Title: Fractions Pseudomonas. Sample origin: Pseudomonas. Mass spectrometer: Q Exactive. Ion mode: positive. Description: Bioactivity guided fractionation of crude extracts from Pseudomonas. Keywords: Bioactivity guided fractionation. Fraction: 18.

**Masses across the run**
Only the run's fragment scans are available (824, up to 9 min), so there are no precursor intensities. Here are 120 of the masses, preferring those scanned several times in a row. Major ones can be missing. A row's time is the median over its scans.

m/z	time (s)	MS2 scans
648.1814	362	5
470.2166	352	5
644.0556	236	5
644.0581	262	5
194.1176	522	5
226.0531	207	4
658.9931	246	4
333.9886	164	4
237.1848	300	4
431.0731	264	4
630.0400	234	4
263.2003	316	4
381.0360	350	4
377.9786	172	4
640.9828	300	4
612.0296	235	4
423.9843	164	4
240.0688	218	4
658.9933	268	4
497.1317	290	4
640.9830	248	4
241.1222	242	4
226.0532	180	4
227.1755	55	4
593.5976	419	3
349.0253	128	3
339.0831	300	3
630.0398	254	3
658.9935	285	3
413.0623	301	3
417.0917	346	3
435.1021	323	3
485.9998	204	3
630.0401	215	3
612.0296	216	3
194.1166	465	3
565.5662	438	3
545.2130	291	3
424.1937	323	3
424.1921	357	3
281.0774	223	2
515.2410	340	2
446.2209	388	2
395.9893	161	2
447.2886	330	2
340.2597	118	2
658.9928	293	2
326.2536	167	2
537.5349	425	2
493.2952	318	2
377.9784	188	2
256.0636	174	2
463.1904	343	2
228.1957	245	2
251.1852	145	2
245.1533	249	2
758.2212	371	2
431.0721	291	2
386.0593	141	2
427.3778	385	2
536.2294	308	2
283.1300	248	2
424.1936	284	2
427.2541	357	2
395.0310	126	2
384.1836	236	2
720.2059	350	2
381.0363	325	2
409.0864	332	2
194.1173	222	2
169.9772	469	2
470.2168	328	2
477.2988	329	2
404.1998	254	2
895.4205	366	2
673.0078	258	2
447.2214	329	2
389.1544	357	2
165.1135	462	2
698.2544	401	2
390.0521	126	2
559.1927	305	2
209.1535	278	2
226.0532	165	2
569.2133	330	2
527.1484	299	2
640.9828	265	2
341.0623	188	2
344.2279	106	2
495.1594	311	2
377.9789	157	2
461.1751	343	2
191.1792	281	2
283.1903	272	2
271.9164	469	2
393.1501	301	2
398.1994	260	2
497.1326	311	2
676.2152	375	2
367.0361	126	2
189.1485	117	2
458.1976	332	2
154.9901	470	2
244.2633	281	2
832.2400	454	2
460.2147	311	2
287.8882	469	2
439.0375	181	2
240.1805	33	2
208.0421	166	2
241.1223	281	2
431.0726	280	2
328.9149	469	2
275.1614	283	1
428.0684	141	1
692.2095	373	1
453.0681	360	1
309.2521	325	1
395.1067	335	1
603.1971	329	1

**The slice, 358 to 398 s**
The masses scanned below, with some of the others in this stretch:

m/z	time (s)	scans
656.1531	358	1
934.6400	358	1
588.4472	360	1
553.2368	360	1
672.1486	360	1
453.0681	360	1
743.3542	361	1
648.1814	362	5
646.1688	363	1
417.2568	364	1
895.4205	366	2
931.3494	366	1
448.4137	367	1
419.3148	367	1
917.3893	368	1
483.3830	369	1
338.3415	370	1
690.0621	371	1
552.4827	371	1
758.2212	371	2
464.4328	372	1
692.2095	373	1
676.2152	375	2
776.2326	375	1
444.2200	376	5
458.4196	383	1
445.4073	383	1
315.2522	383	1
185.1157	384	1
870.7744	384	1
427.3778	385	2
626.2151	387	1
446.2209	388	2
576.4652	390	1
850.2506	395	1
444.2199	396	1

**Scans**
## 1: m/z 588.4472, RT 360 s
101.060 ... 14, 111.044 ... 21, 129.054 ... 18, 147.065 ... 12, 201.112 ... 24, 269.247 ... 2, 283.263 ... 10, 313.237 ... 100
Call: C32H62NO8+; most likely C32H58O8 as [M+NH4]+. No structure assigned. Estimated probability 0.98.
Fragment ions: 101.060 C5H9O2+ | 111.044 C6H7O2+ | 129.054 C6H9O3+ | 147.065 C6H11O4+ | 201.112 C10H17O4+ | 283.263 C18H35O2+ | 313.237 C18H33O4+

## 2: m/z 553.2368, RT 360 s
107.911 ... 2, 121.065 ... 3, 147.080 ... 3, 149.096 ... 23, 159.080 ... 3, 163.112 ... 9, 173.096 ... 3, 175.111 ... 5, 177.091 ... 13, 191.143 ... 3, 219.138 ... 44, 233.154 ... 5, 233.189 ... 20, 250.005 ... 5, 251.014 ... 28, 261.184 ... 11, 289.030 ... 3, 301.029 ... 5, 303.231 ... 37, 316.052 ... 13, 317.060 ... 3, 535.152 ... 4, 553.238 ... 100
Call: Fragments with one fitting formula: 163.112 C11H15O+, 149.096 C10H13O+, 121.065 C8H9O+. No formula scored well. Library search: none.

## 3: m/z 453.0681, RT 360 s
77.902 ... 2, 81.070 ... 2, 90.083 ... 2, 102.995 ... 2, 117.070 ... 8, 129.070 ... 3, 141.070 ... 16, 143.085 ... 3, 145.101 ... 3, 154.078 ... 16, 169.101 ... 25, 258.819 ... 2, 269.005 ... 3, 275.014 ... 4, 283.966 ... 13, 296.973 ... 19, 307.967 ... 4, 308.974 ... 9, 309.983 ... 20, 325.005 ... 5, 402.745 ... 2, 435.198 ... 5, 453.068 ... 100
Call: Fragments with one fitting formula: 169.101 C13H13+, 145.101 C11H13+, 143.085 C11H11+, 141.070 C11H9+, 129.070 C10H9+, 117.070 C9H9+, 81.070 C6H9+. Tentative formulas, best first: C21H17N4O4S2+ 0.10. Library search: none.

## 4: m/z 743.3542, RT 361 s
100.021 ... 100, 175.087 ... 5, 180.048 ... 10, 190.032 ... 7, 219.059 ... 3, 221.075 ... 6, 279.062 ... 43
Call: Tentative formulas, best first: C43H55N2O5S2+ 0.41. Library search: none.

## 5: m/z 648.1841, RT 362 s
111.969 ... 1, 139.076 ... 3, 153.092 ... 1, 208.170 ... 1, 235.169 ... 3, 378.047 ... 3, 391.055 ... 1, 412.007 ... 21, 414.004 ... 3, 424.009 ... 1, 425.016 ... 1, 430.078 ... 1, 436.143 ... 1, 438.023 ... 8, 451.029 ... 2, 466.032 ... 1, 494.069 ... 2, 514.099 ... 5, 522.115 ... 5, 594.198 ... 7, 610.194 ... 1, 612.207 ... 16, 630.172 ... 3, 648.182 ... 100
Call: Best formula C31H25ClF3N9O2 as [M+H]+; not identified further.
Fragment ions: 139.076 C8H11O2+ | 494.069 C21H11ClF2N9O2+ | 522.115 C24H16ClF3N9+ | 594.198 C31H23F3N9O+ | 612.207 C31H25F3N9O2+ | 630.172 C31H24ClF3N9O+ | 648.182 C31H26ClF3N9O2+ (precursor)

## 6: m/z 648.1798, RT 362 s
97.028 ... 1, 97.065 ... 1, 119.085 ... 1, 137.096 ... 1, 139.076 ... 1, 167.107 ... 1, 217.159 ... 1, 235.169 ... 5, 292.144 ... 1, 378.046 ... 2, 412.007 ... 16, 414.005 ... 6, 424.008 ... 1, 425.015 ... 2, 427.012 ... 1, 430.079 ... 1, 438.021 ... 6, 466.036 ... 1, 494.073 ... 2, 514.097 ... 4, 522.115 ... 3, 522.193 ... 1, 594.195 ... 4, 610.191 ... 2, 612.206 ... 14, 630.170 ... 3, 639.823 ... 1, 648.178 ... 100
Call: Formula C29H33ClF3NO10 ([M+H]+), rings plus double bonds: 12. No structure assigned.
Fragment ions: 167.107 C10H15O2+ | 217.159 C15H21O+ | 412.007 C16H11ClNO10+ | 425.015 C17H12ClNO10+• | 466.036 C17H15ClF2NO10+ | 514.097 C22H19F3NO10+ | 594.195 C29H31F3NO9+ | 612.206 C29H33F3NO10+ | 630.170 C29H32ClF3NO9+ | 648.178 C29H34ClF3NO10+ (precursor)

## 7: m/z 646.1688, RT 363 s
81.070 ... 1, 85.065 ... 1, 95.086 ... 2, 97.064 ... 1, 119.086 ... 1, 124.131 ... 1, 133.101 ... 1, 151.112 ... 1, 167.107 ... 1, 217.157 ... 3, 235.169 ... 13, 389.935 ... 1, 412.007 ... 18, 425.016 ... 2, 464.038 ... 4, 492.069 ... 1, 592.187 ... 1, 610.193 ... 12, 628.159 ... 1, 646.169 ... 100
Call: Mass differences fit HCl to 610.193. Fragments with one fitting formula: 151.112 C10H15O+, 119.086 C9H11+, 95.086 C7H11+, 85.065 C5H9O+, 81.070 C6H9+. No formula scored well. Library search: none.

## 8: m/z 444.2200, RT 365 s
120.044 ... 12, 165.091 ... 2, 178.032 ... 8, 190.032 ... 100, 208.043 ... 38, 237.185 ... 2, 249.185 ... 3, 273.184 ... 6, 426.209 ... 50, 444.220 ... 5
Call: Ion formula C25H34NO4S+; adduct and structure open. Estimated probability 0.98.
Fragment ions: 120.044 C7H6NO+ | 178.032 C9H8NOS+ | 190.032 C10H8NOS+ | 208.043 C10H10NO2S+ | 273.184 C18H25O2+ | 426.209 C25H32NO3S+ | 444.220 C25H34NO4S+ (precursor)

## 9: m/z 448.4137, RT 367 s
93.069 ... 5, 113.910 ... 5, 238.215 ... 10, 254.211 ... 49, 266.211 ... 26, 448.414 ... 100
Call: Tentative formulas, best first: C29H54NO2+ 0.78. If right, neutral C29H53NO2, [M+H]+. If C29H54NO2+: peaks explained: 266.211 C16H28NO2+, 254.211 C15H28NO2+, 238.215 C15H28NO+, 93.069 C7H9+. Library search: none.

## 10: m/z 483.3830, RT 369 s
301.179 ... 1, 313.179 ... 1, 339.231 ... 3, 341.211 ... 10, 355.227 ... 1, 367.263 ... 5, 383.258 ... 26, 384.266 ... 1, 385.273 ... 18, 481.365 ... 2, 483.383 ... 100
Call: Best formula C32H50O3 as [M+H]+; not identified further.
Fragment ions: 339.231 C23H31O2+ | 341.211 C22H29O3+ | 367.263 C25H35O2+ | 383.258 C25H35O3+ | 385.273 C25H37O3+ | 483.383 C32H51O3+ (precursor)

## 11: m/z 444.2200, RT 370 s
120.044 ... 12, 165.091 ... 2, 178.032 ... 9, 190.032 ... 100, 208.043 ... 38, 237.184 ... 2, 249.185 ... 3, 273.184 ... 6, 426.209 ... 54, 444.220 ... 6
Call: Ion formula C25H34NO4S+; adduct and structure open. Estimated probability 0.98.
Fragment ions: 120.044 C7H6NO+ | 178.032 C9H8NOS+ | 190.032 C10H8NOS+ | 208.043 C10H10NO2S+ | 273.184 C18H25O2+ | 426.209 C25H32NO3S+ | 444.220 C25H34NO4S+ (precursor)

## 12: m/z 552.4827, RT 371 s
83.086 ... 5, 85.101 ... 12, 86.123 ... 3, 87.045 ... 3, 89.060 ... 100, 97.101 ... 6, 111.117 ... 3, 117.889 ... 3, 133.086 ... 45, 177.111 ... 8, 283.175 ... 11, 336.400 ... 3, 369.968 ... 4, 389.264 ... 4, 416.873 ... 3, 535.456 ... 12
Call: [M+NH4]+ of C30H62O7; a weak lead is CCCCCCCCCCCCCCCCCCOCCOCCOCCOCCOCCOCCO or something close to it. Estimated probability 0.64. Class: Organooxygen compounds.
Fragment ions: 83.086 C6H11+ | 85.101 C6H13+ | 97.101 C7H13+ | 283.175 C12H27O7+ | 535.456 C30H63O7+

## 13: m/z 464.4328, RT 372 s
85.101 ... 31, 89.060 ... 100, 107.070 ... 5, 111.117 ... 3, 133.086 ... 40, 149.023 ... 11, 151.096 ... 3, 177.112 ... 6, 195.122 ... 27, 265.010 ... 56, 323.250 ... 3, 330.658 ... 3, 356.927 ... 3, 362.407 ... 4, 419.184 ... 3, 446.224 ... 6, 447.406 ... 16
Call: [M+NH4]+ of C26H54O5; a weak lead is 2-[2-[2-(2-octadecoxyethoxy)ethoxy]ethoxy]ethanol, CCCCCCCCCCCCCCCCCCOCCOCCOCCOCCO or something close to it. Estimated probability 0.66.
Fragment ions: 85.101 C6H13+ | 107.070 C4H11O3+ | 195.122 C8H19O5+ | 447.406 C26H55O5+

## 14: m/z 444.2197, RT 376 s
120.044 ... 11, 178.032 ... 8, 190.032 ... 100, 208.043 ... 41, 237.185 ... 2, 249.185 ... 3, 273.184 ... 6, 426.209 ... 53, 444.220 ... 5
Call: C25H34NO4S+; most likely C25H33NO4S as [M+H]+. No structure assigned. Estimated probability 0.97.
Fragment ions: 120.044 C7H6NO+ | 178.032 C9H8NOS+ | 190.032 C10H8NOS+ | 208.043 C10H10NO2S+ | 273.184 C18H25O2+ | 426.209 C25H32NO3S+ | 444.220 C25H34NO4S+ (precursor)

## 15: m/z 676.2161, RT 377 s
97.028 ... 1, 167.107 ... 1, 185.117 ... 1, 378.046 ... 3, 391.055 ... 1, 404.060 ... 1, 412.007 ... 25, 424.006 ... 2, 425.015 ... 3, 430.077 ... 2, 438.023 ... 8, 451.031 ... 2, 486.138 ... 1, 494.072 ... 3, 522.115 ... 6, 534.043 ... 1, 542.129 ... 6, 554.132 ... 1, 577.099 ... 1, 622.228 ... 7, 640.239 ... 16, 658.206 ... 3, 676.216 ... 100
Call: Mass differences fit H2O to 658.206, HCl to 640.239. No formula scored well. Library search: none.

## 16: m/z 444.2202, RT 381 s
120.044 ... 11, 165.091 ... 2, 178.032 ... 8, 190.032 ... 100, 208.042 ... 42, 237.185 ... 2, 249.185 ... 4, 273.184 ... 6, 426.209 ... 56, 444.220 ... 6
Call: C25H34NO4S+; most likely C25H33NO4S as [M+H]+. No structure assigned. Estimated probability 0.97.
Fragment ions: 120.044 C7H6NO+ | 178.032 C9H8NOS+ | 190.032 C10H8NOS+ | 208.042 C10H10NO2S+ | 273.184 C18H25O2+ | 426.209 C25H32NO3S+ | 444.220 C25H34NO4S+ (precursor)

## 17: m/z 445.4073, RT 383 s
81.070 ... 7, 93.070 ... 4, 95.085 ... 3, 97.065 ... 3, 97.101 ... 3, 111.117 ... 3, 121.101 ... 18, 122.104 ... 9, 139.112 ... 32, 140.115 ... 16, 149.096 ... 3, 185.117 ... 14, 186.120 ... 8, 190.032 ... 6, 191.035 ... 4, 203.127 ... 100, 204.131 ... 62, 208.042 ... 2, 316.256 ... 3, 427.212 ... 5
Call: Fragments with one fitting formula: 139.112 C9H15O+, 121.101 C9H13+, 81.070 C6H9+. No formula scored well. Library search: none.

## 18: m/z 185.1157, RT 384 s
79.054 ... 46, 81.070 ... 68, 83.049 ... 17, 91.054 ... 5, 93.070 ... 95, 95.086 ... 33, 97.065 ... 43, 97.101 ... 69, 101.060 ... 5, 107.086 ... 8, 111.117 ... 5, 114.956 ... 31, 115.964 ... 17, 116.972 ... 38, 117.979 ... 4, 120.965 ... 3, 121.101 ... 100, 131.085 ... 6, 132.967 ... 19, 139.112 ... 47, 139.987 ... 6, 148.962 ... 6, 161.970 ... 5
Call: Fragments with one fitting formula: 139.112 C9H15O+, 121.101 C9H13+, 111.117 C8H15+, 107.086 C8H11+, 101.060 C5H9O2+, 97.101 C7H13+, 97.065 C6H9O+, 95.086 C7H11+, 93.070 C7H9+, 83.049 C5H7O+, 81.070 C6H9+, 79.054 C6H7+. No formula scored well. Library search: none.

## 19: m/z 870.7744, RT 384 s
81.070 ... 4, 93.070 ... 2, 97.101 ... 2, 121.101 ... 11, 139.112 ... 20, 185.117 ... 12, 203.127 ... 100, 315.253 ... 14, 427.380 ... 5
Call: Ion formula probably C52H104NO8+. This ion alone may not settle the call. Estimated probability 0.66.
Fragment ions: 121.101 C9H13+ | 139.112 C9H15O+ | 185.117 C10H17O3+ | 203.127 C10H19O4+ | 315.253 C18H35O4+

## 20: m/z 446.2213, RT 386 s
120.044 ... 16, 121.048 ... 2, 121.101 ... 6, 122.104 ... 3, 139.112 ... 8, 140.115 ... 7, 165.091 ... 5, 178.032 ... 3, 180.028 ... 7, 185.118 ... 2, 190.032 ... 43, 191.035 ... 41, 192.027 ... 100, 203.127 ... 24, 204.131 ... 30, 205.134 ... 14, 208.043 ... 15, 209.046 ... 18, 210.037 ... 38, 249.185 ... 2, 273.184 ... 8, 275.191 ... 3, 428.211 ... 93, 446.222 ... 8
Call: Mass differences fit H2O to 428.211. Fragments with one fitting formula: 139.112 C9H15O+, 121.101 C9H13+. No formula scored well. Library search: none.

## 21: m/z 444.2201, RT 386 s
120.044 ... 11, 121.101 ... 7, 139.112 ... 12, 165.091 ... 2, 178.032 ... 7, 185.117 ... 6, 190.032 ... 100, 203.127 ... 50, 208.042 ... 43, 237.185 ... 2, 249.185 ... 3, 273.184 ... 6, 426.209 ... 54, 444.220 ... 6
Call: C25H34NO4S+; most likely C25H33NO4S as [M+H]+. No structure assigned. Estimated probability 0.94.
Fragment ions: 120.044 C7H6NO+ | 121.101 C9H13+ | 139.112 C9H15O+ | 178.032 C9H8NOS+ | 185.117 C10H17O3+ | 190.032 C10H8NOS+ | 203.127 C10H19O4+ | 208.042 C10H10NO2S+ | 273.184 C18H25O2+ | 426.209 C25H32NO3S+ | 444.220 C25H34NO4S+ (precursor)

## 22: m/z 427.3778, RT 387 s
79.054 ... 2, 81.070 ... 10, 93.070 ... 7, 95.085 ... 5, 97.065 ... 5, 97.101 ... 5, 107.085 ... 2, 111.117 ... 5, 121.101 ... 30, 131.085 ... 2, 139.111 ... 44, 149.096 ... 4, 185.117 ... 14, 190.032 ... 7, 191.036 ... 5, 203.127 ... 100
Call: C26H51O4+; most likely C26H50O4 as [M+H]+. No structure assigned. Estimated probability 0.99. Class: Fatty Acyls.
Fragment ions: 81.070 C6H9+ | 93.070 C7H9+ | 95.085 C7H11+ | 97.065 C6H9O+ | 97.101 C7H13+ | 111.117 C8H15+ | 121.101 C9H13+ | 139.111 C9H15O+ | 149.096 C10H13O+ | 185.117 C10H17O3+ | 203.127 C10H19O4+
Ranked candidates for C26H50O4 [M+H]+: bis (2ethylhexyl) sebacate, CCCCC(CC)COC(=O)CCCCCCCCC(=O)OCC(CC)CCCC: 0.23 | Dioctyl sebacate, CCCCCCCCOC(=O)CCCCCCCCC(=O)OCCCCCCCC: 0.09 | 10-O-(2-ethylhexyl) 1-O-octyl decanedioate, CCCCCCCCOC(=O)CCCCCCCCC(=O)OCC(CC)CCCC: 0.05 | bis(6-methylheptyl) decanedioate, CC(C)CCCCCOC(=O)CCCCCCCCC(=O)OCCCCCC(C)C: 0.04 | something else: 0.59

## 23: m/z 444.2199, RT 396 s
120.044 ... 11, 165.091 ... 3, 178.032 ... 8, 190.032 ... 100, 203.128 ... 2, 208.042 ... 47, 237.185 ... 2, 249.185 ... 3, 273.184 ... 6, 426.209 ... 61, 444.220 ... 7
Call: C25H34NO4S+; most likely C25H33NO4S as [M+H]+. No structure assigned. Estimated probability 0.97.
Fragment ions: 120.044 C7H6NO+ | 178.032 C9H8NOS+ | 190.032 C10H8NOS+ | 208.042 C10H10NO2S+ | 273.184 C18H25O2+ | 426.209 C25H32NO3S+ | 444.220 C25H34NO4S+ (precursor)

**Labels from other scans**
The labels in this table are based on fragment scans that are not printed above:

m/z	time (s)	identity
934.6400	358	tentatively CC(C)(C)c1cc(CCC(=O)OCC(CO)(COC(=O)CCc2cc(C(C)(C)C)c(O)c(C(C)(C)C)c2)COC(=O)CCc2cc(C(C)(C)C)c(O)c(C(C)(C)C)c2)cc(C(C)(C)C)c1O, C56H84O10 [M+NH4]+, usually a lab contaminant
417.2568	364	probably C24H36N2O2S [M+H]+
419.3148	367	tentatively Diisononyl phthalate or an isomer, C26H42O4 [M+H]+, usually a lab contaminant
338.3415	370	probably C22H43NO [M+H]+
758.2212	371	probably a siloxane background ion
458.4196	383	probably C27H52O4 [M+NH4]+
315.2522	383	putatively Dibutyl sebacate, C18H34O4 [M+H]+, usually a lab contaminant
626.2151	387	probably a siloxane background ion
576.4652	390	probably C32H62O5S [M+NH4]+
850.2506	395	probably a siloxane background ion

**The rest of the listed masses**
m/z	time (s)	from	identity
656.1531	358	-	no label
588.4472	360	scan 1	probably C32H58O8 [M+NH4]+
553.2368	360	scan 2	no label
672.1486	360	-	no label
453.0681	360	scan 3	no label
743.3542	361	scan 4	no label
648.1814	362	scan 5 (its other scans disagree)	probably C31H25ClF3N9O2 [M+H]+
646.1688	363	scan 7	no label
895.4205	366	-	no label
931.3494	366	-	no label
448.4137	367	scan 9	no label
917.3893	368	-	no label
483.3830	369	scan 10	probably C32H50O3 [M+H]+
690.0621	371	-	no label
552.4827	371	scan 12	tentatively CCCCCCCCCCCCCCCCCCOCCOCCOCCOCCOCCOCCO or an isomer, C30H62O7 [M+NH4]+, usually a lab contaminant
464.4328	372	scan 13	tentatively 2-[2-[2-(2-octadecoxyethoxy)ethoxy]ethoxy]ethanol or an isomer, C26H54O5 [M+NH4]+, usually a lab contaminant
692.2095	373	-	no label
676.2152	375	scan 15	no label
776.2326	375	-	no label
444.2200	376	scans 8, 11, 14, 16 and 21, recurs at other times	probably C25H33NO4S [M+H]+ (perhaps background, or a peak's tail)
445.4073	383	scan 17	no label
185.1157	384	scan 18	no label
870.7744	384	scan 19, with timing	probably [2M+NH4]+ of the molecule that gives 427.3778 (C26H50O4)
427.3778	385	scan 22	probably C26H50O4 [M+H]+
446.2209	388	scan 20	no label
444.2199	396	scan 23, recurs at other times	probably C25H33NO4S [M+H]+ (perhaps background, or a peak's tail)

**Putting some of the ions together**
- At 385 s, 2 masses probably come from one molecule, C26H50O4: 427.3778 [M+H]+ and 870.7744 [2M+NH4]+.